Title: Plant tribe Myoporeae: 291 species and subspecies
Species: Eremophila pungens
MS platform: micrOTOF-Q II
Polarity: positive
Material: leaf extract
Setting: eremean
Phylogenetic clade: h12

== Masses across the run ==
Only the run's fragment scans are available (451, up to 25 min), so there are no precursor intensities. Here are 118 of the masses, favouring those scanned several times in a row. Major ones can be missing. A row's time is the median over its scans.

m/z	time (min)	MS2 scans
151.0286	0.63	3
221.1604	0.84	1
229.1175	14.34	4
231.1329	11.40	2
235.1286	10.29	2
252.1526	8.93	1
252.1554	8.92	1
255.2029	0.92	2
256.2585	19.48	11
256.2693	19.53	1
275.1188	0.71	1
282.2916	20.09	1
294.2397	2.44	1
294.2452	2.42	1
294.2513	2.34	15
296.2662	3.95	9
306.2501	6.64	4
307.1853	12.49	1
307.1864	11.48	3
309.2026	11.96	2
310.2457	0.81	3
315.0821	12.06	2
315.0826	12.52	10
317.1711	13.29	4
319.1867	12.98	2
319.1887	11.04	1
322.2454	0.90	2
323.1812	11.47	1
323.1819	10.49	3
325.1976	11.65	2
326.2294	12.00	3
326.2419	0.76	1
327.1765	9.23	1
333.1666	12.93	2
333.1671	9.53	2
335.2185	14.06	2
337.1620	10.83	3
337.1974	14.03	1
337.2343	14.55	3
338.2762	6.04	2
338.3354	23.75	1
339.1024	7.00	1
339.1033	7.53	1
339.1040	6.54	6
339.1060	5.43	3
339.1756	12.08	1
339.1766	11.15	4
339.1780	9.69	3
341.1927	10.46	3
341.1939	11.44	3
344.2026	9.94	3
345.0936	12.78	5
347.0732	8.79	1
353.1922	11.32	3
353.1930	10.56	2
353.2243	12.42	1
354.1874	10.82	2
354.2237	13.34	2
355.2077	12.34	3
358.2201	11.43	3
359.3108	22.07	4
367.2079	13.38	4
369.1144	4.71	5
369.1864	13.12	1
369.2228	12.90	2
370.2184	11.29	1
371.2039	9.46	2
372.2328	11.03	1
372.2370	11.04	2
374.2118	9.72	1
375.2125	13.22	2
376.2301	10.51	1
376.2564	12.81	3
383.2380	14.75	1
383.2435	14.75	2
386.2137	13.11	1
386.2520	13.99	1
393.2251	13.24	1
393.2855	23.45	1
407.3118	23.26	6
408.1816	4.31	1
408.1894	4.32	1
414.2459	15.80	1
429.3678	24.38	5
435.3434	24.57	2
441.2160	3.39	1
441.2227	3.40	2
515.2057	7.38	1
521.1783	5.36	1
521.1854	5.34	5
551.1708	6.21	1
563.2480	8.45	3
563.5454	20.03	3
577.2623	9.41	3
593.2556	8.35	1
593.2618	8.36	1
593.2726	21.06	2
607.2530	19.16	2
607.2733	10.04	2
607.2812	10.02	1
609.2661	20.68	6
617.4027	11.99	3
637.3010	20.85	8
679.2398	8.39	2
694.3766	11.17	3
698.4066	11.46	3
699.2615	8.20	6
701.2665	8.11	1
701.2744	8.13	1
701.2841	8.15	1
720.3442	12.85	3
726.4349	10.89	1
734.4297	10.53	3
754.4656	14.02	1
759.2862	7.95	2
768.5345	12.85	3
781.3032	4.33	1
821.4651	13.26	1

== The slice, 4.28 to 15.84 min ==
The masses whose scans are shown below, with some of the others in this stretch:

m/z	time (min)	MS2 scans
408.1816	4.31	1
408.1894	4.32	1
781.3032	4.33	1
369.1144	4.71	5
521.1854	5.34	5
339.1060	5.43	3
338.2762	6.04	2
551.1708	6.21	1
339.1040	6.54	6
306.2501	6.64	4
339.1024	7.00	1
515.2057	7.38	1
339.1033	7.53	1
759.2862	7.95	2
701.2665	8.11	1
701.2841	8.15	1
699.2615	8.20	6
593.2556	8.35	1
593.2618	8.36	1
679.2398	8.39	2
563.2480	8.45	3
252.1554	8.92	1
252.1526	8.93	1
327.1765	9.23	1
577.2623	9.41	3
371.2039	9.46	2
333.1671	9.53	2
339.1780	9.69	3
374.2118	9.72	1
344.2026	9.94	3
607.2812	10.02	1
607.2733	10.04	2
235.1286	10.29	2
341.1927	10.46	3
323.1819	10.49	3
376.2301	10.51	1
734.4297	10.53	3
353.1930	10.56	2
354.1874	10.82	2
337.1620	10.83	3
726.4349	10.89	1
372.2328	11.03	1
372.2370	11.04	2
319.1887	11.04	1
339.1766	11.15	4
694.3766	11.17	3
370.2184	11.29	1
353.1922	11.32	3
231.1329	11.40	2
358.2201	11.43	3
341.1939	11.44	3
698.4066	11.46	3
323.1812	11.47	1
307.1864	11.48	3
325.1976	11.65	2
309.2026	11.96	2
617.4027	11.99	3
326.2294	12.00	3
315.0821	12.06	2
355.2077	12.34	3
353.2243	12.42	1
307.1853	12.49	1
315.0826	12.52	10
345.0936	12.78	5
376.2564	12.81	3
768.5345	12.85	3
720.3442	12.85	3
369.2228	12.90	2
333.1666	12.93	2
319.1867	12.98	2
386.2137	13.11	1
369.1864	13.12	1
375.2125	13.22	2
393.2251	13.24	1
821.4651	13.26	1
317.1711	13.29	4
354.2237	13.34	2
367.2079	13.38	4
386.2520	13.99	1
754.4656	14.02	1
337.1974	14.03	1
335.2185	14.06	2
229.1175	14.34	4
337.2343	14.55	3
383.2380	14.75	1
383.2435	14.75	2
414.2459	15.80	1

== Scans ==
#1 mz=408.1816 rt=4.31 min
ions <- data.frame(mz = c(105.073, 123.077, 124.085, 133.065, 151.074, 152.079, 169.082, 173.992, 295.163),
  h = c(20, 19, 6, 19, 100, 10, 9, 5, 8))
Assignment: Ion C17H30NO10+, likely [M+NH4]+ of C17H26O10; structure open. A better scan would help confirm this.
Assigned peaks: m/z 151.074 C9H11O2+; m/z 133.065 C9H9O+

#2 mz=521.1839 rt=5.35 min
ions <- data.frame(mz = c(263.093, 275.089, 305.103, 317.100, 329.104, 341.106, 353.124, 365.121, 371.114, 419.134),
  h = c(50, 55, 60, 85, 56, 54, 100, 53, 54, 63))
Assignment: [M+H]+ of C22H32O14; best candidate, uncertain: CCCC(=O)c1c(O)c(C2OC(CO)C(O)C(O)C2O)c(O)c(C2OC(CO)C(O)C(O)C2O)c1O.
Assigned peaks: m/z 419.134 C21H23O9+; m/z 353.124 C17H21O8+ loss of C5H12O6; m/z 341.106 C12H21O11+ loss of C10H12O3; m/z 329.104 C11H21O11+ loss of C11H12O3; m/z 275.089 C15H15O5+; m/z 263.093 C14H15O5+
Ranked candidates for C22H32O14 [M+H]+: CCCC(=O)c1c(O)c(C2OC(CO)C(O)C(O)C2O)c(O)c(C2OC(CO)C(O)C(O)C2O)c1O, p=66%; something else, p=34%

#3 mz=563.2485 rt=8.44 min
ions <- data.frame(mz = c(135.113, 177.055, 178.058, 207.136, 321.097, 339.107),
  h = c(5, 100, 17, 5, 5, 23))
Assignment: The ion is C29H39O11+. A better scan would help confirm this.
Assigned peaks: m/z 339.107 C16H19O8+; m/z 321.097 C16H17O7+; m/z 207.136 C13H19O2+; m/z 177.055 C10H9O3+

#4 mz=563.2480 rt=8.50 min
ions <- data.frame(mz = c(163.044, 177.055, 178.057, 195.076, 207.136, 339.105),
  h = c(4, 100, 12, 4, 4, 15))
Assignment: The ion is C29H39O11+.
Assigned peaks: m/z 339.105 C16H19O8+; m/z 207.136 C13H19O2+; m/z 177.055 C10H9O3+

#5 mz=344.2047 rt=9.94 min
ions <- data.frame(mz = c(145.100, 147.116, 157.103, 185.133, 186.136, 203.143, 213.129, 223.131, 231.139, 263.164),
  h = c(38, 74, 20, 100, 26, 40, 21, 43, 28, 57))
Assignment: Tentative composition C17H30NO6+.
Assigned peaks: m/z 263.164 C16H23O3+; m/z 231.139 C15H19O2+; m/z 223.131 C13H19O3+ loss of C4H11NO3; m/z 213.129 C15H17O+; m/z 203.143 C14H19O+; m/z 185.133 C14H17+; m/z 157.103 C12H13+; m/z 147.116 C11H15+ loss of C6H15NO6; m/z 145.100 C11H13+

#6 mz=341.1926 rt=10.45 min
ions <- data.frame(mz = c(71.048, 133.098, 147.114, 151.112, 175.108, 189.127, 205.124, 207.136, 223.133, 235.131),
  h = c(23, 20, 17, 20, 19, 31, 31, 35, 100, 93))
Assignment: The ion is C18H29O6+.
Assigned peaks: m/z 235.131 C14H19O3+ loss of C4H10O3; m/z 223.133 C13H19O3+ loss of C5H10O3; m/z 207.136 C13H19O2+ loss of C5H10O4; m/z 205.124 C13H17O2+ loss of C5H12O4; m/z 189.127 C13H17O+ loss of C5H12O5; m/z 151.112 C10H15O+ loss of C8H14O5; m/z 71.048 C4H7O+

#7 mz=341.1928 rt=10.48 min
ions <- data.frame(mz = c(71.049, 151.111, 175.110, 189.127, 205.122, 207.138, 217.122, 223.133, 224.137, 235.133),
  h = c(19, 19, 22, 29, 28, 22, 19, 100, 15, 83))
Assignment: The ion is C18H29O6+.
Assigned peaks: m/z 235.133 C14H19O3+ loss of C4H10O3; m/z 223.133 C13H19O3+ loss of C5H10O3; m/z 207.138 C13H19O2+ loss of C5H10O4; m/z 205.122 C13H17O2+ loss of C5H12O4; m/z 189.127 C13H17O+ loss of C5H12O5; m/z 175.110 C12H15O+ loss of C6H14O5; m/z 151.111 C10H15O+ loss of C8H14O5; m/z 71.049 C4H7O+

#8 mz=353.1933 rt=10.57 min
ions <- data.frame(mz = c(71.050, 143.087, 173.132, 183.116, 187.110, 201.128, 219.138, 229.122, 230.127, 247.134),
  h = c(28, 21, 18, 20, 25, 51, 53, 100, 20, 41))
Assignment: Ion C19H29O6+, likely [M+H]+ of C19H28O6; structure open.
Assigned peaks: m/z 247.134 C15H19O3+ loss of C4H10O3; m/z 219.138 C14H19O2+ loss of C5H10O4; m/z 201.128 C14H17O+ loss of C5H12O5; m/z 187.110 C13H15O+ loss of C6H14O5; m/z 183.116 C14H15+; m/z 173.132 C13H17+ loss of C6H12O6; m/z 143.087 C11H11+; m/z 71.050 C4H7O+

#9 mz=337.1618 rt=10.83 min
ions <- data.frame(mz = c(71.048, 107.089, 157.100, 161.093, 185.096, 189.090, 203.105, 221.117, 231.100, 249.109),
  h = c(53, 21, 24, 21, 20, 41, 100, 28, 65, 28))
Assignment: Tentative composition C16H26NaO6+. The call may need more than this one scan.
Assigned peaks: m/z 189.090 C10H14NaO2+ loss of C6H12O4; m/z 161.093 C9H14NaO+ loss of C7H12O5; m/z 71.048 C4H7O+

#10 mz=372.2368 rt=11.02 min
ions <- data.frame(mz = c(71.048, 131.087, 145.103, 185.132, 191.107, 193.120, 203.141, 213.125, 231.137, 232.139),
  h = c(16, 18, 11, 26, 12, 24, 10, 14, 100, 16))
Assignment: Tentative composition C19H34NO6+. A better scan would help confirm this. Much of the strong signal is not assigned to this ion.

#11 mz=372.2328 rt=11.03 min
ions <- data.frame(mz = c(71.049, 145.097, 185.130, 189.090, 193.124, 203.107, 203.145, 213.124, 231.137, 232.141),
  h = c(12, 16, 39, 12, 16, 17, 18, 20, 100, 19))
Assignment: Tentative composition C19H34NO6+. A better scan would help confirm this. Much of the strong signal is not assigned to this ion.

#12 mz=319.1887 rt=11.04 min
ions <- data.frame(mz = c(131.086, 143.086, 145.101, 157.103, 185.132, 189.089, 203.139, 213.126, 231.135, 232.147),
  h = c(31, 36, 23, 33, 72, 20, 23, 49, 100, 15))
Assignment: Ion C19H27O4+, likely [M+H]+ of C19H26O4; structure open.
Assigned peaks: m/z 231.135 C15H19O2+ loss of C4H8O2; m/z 213.126 C15H17O+ loss of C4H10O3; m/z 189.089 C12H13O2+ loss of C7H14O2; m/z 185.132 C14H17+ loss of C5H10O4; m/z 157.103 C12H13+ loss of C7H14O4; m/z 145.101 C11H13+ loss of C8H14O4; m/z 143.086 C11H11+ loss of C8H16O4; m/z 131.086 C10H11+ loss of C9H16O4

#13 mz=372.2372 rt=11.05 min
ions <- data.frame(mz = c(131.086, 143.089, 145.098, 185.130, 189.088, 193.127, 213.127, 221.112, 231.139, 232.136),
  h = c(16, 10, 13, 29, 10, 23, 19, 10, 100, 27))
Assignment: The ion is C19H34NO6+. Much of the strong signal is not assigned to this ion.

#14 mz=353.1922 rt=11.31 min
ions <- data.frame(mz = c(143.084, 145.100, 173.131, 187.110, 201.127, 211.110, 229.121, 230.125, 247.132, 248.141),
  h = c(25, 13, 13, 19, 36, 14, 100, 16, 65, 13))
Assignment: Ion C19H29O6+, likely [M+H]+ of C19H28O6; structure open.
Assigned peaks: m/z 247.132 C15H19O3+ loss of C4H10O3; m/z 201.127 C14H17O+ loss of C5H12O5; m/z 187.110 C13H15O+ loss of C6H14O5; m/z 173.131 C13H17+ loss of C6H12O6; m/z 145.100 C11H13+; m/z 143.084 C11H11+

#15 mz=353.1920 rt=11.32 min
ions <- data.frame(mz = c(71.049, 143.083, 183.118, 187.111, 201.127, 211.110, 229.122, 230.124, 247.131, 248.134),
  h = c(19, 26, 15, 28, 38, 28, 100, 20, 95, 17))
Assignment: Ion C19H29O6+, likely [M+H]+ of C19H28O6; structure open.
Assigned peaks: m/z 247.131 C15H19O3+ loss of C4H10O3; m/z 201.127 C14H17O+ loss of C5H12O5; m/z 187.111 C13H15O+ loss of C6H14O5; m/z 183.118 C14H15+; m/z 71.049 C4H7O+

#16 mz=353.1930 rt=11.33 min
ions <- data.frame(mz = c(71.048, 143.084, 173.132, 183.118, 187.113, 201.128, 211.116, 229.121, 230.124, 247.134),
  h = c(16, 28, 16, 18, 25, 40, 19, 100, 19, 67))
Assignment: Ion C19H29O6+, likely [M+H]+ of C19H28O6; structure open.
Assigned peaks: m/z 247.134 C15H19O3+ loss of C4H10O3; m/z 211.116 C8H19O6+ loss of C11H10; m/z 201.128 C14H17O+ loss of C5H12O5; m/z 187.113 C13H15O+ loss of C6H14O5; m/z 183.118 C14H15+; m/z 173.132 C13H17+ loss of C6H12O6; m/z 143.084 C11H11+; m/z 71.048 C4H7O+

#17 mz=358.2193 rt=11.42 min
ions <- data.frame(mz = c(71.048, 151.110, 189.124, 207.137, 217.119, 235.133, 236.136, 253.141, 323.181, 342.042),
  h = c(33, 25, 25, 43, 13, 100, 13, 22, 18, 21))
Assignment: Tentative composition C18H32NO6+. A better scan would help confirm this. Much of the strong signal is not assigned to this ion.

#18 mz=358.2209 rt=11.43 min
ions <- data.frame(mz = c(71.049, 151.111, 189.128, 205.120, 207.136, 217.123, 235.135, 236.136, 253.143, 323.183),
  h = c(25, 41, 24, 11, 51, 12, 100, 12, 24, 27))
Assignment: Tentative composition C18H32NO6+.
Assigned peaks: m/z 323.183 C18H27O5+ loss of H2O + NH3; m/z 253.143 C14H21O4+ loss of C4H11NO2; m/z 207.136 C13H19O2+ loss of C5H13NO4; m/z 189.128 C13H17O+; m/z 151.111 C10H15O+; m/z 71.049 C4H7O+

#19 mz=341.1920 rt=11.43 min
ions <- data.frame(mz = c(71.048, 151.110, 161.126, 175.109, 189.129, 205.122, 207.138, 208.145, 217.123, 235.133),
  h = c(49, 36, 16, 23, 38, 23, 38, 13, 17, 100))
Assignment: The ion is C18H29O6+.
Assigned peaks: m/z 235.133 C14H19O3+ loss of C4H10O3; m/z 207.138 C13H19O2+ loss of C5H10O4; m/z 205.122 C13H17O2+ loss of C5H12O4; m/z 189.129 C13H17O+ loss of C5H12O5; m/z 175.109 C12H15O+ loss of C6H14O5; m/z 151.110 C10H15O+ loss of C8H14O5; m/z 71.048 C4H7O+

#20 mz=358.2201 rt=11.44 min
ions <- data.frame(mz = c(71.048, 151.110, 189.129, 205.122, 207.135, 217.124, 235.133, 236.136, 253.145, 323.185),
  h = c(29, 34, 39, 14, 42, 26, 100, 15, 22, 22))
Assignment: Tentative composition C18H32NO6+. A better scan would help confirm this.
Assigned peaks: m/z 323.185 C18H27O5+ loss of H2O + NH3; m/z 253.145 C14H21O4+ loss of C4H11NO2; m/z 207.135 C13H19O2+ loss of C5H13NO4; m/z 189.129 C13H17O+; m/z 151.110 C10H15O+; m/z 71.048 C4H7O+

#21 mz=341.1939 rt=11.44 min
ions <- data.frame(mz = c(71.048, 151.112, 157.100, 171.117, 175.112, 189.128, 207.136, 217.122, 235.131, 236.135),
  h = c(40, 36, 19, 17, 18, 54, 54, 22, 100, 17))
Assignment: The ion is C18H29O6+.
Assigned peaks: m/z 235.131 C14H19O3+ loss of C4H10O3; m/z 207.136 C13H19O2+ loss of C5H10O4; m/z 189.128 C13H17O+ loss of C5H12O5; m/z 175.112 C12H15O+ loss of C6H14O5; m/z 171.117 C13H15+; m/z 157.100 C12H13+; m/z 151.112 C10H15O+ loss of C8H14O5; m/z 71.048 C4H7O+

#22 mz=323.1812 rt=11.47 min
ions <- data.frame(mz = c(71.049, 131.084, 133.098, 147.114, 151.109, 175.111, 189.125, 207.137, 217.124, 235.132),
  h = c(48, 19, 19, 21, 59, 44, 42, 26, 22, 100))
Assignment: Tentative composition C18H27O5+. Another ion of the same compound would help confirm this.
Assigned peaks: m/z 235.132 C14H19O3+ loss of C4H8O2; m/z 217.124 C14H17O2+ loss of C4H10O3; m/z 207.137 C13H19O2+ loss of C5H8O3; m/z 175.111 C12H15O+ loss of C6H12O4; m/z 131.084 C10H11+ loss of C8H16O5; m/z 71.049 C4H7O+

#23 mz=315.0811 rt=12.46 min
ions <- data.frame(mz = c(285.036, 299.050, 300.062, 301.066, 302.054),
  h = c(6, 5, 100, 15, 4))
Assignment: Reads as metal adduct ion.

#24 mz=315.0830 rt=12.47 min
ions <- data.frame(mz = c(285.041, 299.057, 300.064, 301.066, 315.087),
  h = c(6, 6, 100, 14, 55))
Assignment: Reads as metal adduct ion.

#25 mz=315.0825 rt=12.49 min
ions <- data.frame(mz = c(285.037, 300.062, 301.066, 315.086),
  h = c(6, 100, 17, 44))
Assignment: Reads as metal adduct ion.

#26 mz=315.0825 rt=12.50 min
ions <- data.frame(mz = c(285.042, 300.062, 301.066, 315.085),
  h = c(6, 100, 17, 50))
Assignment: Reads as metal adduct ion.

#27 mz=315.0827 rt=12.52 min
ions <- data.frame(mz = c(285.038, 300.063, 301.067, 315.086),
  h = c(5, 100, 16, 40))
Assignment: Reads as metal adduct ion.

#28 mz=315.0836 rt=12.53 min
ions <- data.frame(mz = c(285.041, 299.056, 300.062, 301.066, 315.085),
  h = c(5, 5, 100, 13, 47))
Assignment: Reads as metal adduct ion.

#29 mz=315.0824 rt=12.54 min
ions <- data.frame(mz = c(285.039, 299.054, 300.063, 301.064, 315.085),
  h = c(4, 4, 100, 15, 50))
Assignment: Reads as metal adduct ion.

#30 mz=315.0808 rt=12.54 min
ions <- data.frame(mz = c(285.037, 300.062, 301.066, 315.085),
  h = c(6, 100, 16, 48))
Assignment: Reads as metal adduct ion.

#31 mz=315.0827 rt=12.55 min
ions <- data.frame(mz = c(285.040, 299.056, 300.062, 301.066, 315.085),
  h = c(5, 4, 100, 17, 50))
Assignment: Reads as metal adduct ion.

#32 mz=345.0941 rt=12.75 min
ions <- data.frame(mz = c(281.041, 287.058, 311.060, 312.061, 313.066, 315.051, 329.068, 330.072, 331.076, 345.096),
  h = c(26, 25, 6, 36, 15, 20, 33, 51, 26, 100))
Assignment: [M+H]+ of C18H16O7: santin, COc1ccc(-c2oc3cc(O)c(OC)c(O)c3c(=O)c2OC)cc1, or an isomer much like it. Class: Flavonoids.
Assigned peaks: m/z 345.096 C18H17O7+ precursor; m/z 329.068 C17H13O7+ loss of CH4; m/z 315.051 C16H11O7+ loss of C2H6; m/z 287.058 C15H11O6+ loss of C3H6O; m/z 281.041 C16H9O5+
Ranked candidates for C18H16O7 [M+H]+: santin, COc1ccc(-c2oc3cc(O)c(OC)c(O)c3c(=O)c2OC)cc1, p=45%; something else, p=55%

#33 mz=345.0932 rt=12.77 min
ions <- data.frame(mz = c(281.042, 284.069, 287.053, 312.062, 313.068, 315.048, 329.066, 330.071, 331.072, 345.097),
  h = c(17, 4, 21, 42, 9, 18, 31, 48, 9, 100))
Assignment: [M+H]+ of C18H16O7: santin, COc1ccc(-c2oc3cc(O)c(OC)c(O)c3c(=O)c2OC)cc1, or an isomer much like it.
Assigned peaks: m/z 345.097 C18H17O7+ precursor; m/z 329.066 C17H13O7+ loss of CH4; m/z 315.048 C16H11O7+ loss of C2H6; m/z 287.053 C15H11O6+ loss of C3H6O; m/z 281.042 C16H9O5+
Ranked candidates for C18H16O7 [M+H]+: santin, COc1ccc(-c2oc3cc(O)c(OC)c(O)c3c(=O)c2OC)cc1, p=45%; something else, p=55%

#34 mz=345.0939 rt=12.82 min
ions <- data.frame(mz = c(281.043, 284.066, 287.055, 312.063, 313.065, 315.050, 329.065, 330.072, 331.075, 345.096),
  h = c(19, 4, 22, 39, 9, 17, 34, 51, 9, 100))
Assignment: [M+H]+ of C18H16O7: santin, COc1ccc(-c2oc3cc(O)c(OC)c(O)c3c(=O)c2OC)cc1, or an isomer much like it.
Assigned peaks: m/z 345.096 C18H17O7+ precursor; m/z 329.065 C17H13O7+ loss of CH4; m/z 315.050 C16H11O7+ loss of C2H6; m/z 287.055 C15H11O6+ loss of C3H6O; m/z 281.043 C16H9O5+
Ranked candidates for C18H16O7 [M+H]+: santin, COc1ccc(-c2oc3cc(O)c(OC)c(O)c3c(=O)c2OC)cc1, p=45%; something else, p=55%

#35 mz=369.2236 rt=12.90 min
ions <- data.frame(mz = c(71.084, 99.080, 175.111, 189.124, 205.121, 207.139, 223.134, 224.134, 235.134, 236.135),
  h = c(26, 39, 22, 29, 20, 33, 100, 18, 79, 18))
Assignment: Tentative composition C18H34NaO6+. The call may need more than this one scan. Much of the strong signal is not assigned to this ion.

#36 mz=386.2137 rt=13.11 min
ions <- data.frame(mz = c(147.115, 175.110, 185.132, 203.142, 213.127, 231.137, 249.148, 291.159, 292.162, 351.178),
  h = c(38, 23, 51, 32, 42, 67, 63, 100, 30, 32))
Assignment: Ion C19H32NO7+, likely [M+NH4]+ of C19H28O7; structure open.
Assigned peaks: m/z 351.178 C19H27O6+ loss of H2O + NH3; m/z 291.159 C17H23O4+; m/z 249.148 C15H21O3+ loss of C4H11NO4; m/z 203.142 C14H19O+ loss of C5H13NO6; m/z 185.132 C14H17+; m/z 175.110 C12H15O+; m/z 147.115 C11H15+

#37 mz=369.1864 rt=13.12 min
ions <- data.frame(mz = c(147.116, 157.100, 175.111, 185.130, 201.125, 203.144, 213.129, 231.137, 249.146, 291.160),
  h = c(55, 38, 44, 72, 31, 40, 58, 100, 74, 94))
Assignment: Comes out with scan 36, and the two masses fit one molecule, C19H28O7, as [M+NH4]+ there and [M+H]+ here. That would make the ion C19H29O7+.
Assigned peaks: m/z 291.160 C17H23O4+ loss of C2H6O3; m/z 249.146 C15H21O3+ loss of C4H8O4; m/z 231.137 C15H19O2+ loss of C4H10O5; m/z 203.144 C14H19O+ loss of C5H10O6; m/z 201.125 C14H17O+ loss of C5H12O6; m/z 175.111 C12H15O+ loss of C7H14O6; m/z 157.100 C12H13+; m/z 147.116 C11H15+

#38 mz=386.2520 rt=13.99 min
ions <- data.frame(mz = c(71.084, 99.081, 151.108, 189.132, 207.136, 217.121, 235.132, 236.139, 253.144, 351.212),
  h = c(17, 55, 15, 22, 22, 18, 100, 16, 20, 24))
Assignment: Tentative composition C20H36NO6+. Much of the strong signal is not assigned to this ion.

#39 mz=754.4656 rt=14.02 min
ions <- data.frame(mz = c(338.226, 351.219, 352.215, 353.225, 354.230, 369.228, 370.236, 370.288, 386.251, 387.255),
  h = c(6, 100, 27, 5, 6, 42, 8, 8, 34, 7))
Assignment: Tentative composition C40H68NO12+.
Assigned peaks: m/z 370.236 C23H32NO3+; m/z 369.228 C20H33O6+; m/z 354.230 C19H32NO5+; m/z 352.215 C19H30NO5+

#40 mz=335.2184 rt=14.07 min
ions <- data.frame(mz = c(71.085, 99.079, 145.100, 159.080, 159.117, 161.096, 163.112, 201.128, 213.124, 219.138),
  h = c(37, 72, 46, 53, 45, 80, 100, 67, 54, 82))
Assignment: Tentative composition C20H31O4+.
Assigned peaks: m/z 219.138 C14H19O2+ loss of C6H12O2; m/z 201.128 C14H17O+ loss of C6H14O3; m/z 163.112 C11H15O+ loss of C9H16O3; m/z 161.096 C11H13O+ loss of C9H18O3; m/z 159.117 C12H15+ loss of C8H16O4; m/z 159.080 C11H11O+ loss of C9H20O3; m/z 145.100 C11H13+ loss of C9H18O4; m/z 99.079 C6H11O+; m/z 71.085 C5H11+

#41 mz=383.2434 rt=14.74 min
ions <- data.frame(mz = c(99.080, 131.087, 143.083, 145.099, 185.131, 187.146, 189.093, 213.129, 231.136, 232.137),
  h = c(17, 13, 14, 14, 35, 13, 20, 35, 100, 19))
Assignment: Tentative composition C21H35O6+. Much of the strong signal is not assigned to this ion.

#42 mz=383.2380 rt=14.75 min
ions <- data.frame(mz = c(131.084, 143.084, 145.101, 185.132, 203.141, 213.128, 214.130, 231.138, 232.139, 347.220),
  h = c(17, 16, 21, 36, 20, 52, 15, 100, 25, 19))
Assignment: Tentative composition C17H31N6O4+. The call may need more than this one scan.
Assigned peaks: m/z 347.220 C17H27N6O2+ loss of 2 H2O; m/z 145.101 C11H13+; m/z 143.084 C11H11+; m/z 131.084 C10H11+

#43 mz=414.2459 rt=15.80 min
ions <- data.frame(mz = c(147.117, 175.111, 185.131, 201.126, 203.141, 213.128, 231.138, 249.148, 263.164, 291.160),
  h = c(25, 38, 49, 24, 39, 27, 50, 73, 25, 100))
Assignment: Ion C21H36NO7+, likely [M+NH4]+ of C21H32O7; structure open.
Assigned peaks: m/z 263.164 C16H23O3+ loss of C5H13NO4; m/z 249.148 C15H21O3+ loss of C6H15NO4; m/z 213.128 C15H17O+; m/z 203.141 C14H19O+; m/z 201.126 C14H17O+; m/z 185.131 C14H17+; m/z 175.111 C12H15O+; m/z 147.117 C11H15+

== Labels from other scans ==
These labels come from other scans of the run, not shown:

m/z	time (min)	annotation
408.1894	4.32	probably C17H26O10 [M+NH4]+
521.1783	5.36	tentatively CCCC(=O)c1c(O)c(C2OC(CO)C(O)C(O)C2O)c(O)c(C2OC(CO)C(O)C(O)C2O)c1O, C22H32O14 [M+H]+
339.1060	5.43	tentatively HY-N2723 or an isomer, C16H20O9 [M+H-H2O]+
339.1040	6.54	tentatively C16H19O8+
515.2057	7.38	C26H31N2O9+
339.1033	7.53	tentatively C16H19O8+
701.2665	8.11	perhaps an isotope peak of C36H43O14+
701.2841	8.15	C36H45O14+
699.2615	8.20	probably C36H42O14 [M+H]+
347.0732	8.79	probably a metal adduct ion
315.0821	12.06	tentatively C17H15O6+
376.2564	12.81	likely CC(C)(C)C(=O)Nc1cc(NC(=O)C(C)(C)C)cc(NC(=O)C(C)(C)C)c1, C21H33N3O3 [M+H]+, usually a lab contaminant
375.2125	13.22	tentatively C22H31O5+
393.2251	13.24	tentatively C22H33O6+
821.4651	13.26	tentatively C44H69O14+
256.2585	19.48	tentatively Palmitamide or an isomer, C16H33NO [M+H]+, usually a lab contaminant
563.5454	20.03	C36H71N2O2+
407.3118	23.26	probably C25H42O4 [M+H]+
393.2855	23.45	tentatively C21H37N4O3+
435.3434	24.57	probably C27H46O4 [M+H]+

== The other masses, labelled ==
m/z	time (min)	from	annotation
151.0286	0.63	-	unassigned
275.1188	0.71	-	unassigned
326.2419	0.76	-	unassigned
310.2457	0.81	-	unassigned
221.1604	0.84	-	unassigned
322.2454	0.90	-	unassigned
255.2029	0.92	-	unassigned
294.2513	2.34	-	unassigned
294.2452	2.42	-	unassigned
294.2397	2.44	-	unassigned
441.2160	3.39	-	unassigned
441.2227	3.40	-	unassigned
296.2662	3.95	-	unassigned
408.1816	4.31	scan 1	probably C17H26O10 [M+NH4]+
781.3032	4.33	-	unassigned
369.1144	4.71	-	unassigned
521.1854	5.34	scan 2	tentatively CCCC(=O)c1c(O)c(C2OC(CO)C(O)C(O)C2O)c(O)c(C2OC(CO)C(O)C(O)C2O)c1O, C22H32O14 [M+H]+
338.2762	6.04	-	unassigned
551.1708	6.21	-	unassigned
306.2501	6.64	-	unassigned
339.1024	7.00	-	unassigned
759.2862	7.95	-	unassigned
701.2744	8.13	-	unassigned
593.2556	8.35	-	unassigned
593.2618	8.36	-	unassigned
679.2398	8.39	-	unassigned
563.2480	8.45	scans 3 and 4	probably C29H39O11+
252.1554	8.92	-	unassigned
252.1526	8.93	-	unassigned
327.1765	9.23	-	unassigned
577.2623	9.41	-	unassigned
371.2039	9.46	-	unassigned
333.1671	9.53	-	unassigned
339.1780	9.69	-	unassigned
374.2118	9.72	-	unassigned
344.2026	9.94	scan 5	tentatively C17H30NO6+
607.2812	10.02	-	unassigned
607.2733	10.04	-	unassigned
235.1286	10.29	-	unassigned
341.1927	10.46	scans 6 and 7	C18H29O6+
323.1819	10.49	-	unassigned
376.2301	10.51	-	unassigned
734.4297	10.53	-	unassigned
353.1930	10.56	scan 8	probably C19H28O6 [M+H]+
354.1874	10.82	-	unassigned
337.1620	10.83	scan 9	tentatively C16H26NaO6+
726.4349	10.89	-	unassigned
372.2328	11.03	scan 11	tentatively C19H34NO6+ (the spectrum may be mixed)
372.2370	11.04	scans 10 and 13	tentatively C19H34NO6+ (the spectrum may be mixed)
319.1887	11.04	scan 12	probably C19H26O4 [M+H]+
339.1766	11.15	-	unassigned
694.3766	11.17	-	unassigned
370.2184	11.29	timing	probably [M+NH4]+ of the molecule that gives 353.1922 (C19H28O6)
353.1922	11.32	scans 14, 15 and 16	probably C19H28O6 [M+H]+
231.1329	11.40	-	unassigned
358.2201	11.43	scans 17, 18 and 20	tentatively C18H32NO6+ (the spectrum may be mixed)
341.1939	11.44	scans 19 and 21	C18H29O6+
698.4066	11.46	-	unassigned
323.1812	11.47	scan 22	tentatively C18H27O5+
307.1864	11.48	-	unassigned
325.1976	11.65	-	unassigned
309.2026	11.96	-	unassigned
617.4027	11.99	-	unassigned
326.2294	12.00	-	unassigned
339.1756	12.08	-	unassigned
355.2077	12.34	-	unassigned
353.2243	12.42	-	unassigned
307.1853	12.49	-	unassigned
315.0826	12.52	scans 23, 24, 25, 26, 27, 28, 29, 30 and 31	probably a metal adduct ion
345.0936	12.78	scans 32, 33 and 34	santin or an isomer, C18H16O7 [M+H]+
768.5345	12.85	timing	probably [2M+NH4]+ of the molecule that gives 376.2564 (C21H33N3O3), usually a lab contaminant
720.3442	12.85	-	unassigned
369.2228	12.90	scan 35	tentatively C18H34NaO6+ (the spectrum may be mixed)
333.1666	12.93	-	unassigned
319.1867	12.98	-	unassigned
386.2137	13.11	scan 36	probably C19H28O7 [M+NH4]+
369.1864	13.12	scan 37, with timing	probably [M+H]+ of the molecule that gives 386.2137 (C19H28O7)
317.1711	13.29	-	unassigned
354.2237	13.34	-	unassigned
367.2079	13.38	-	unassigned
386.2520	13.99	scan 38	tentatively C20H36NO6+ (the spectrum may be mixed)
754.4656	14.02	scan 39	tentatively C40H68NO12+
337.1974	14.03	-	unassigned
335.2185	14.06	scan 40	tentatively C20H31O4+
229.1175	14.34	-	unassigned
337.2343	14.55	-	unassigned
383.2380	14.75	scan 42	tentatively C17H31N6O4+
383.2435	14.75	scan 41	tentatively C21H35O6+ (the spectrum may be mixed)
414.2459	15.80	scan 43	probably C21H32O7 [M+NH4]+
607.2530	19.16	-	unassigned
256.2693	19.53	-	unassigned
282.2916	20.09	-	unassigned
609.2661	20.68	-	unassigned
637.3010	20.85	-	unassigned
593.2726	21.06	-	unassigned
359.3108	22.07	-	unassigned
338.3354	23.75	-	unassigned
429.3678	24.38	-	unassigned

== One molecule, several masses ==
- At 11.32 min, 2 masses probably come from one molecule, C19H28O6: 353.1922 [M+H]+ and 370.2184 [M+NH4]+.
- At 12.81 min, 2 masses probably come from one molecule, likely CC(C)(C)C(=O)Nc1cc(NC(=O)C(C)(C)C)cc(NC(=O)C(C)(C)C)c1 (C21H33N3O3), usually a lab contaminant: 376.2564 [M+H]+ and 768.5345 [2M+NH4]+.
- At 13.11 min, 2 masses probably come from one molecule, C19H28O7: 386.2137 [M+NH4]+ and 369.1864 [M+H]+.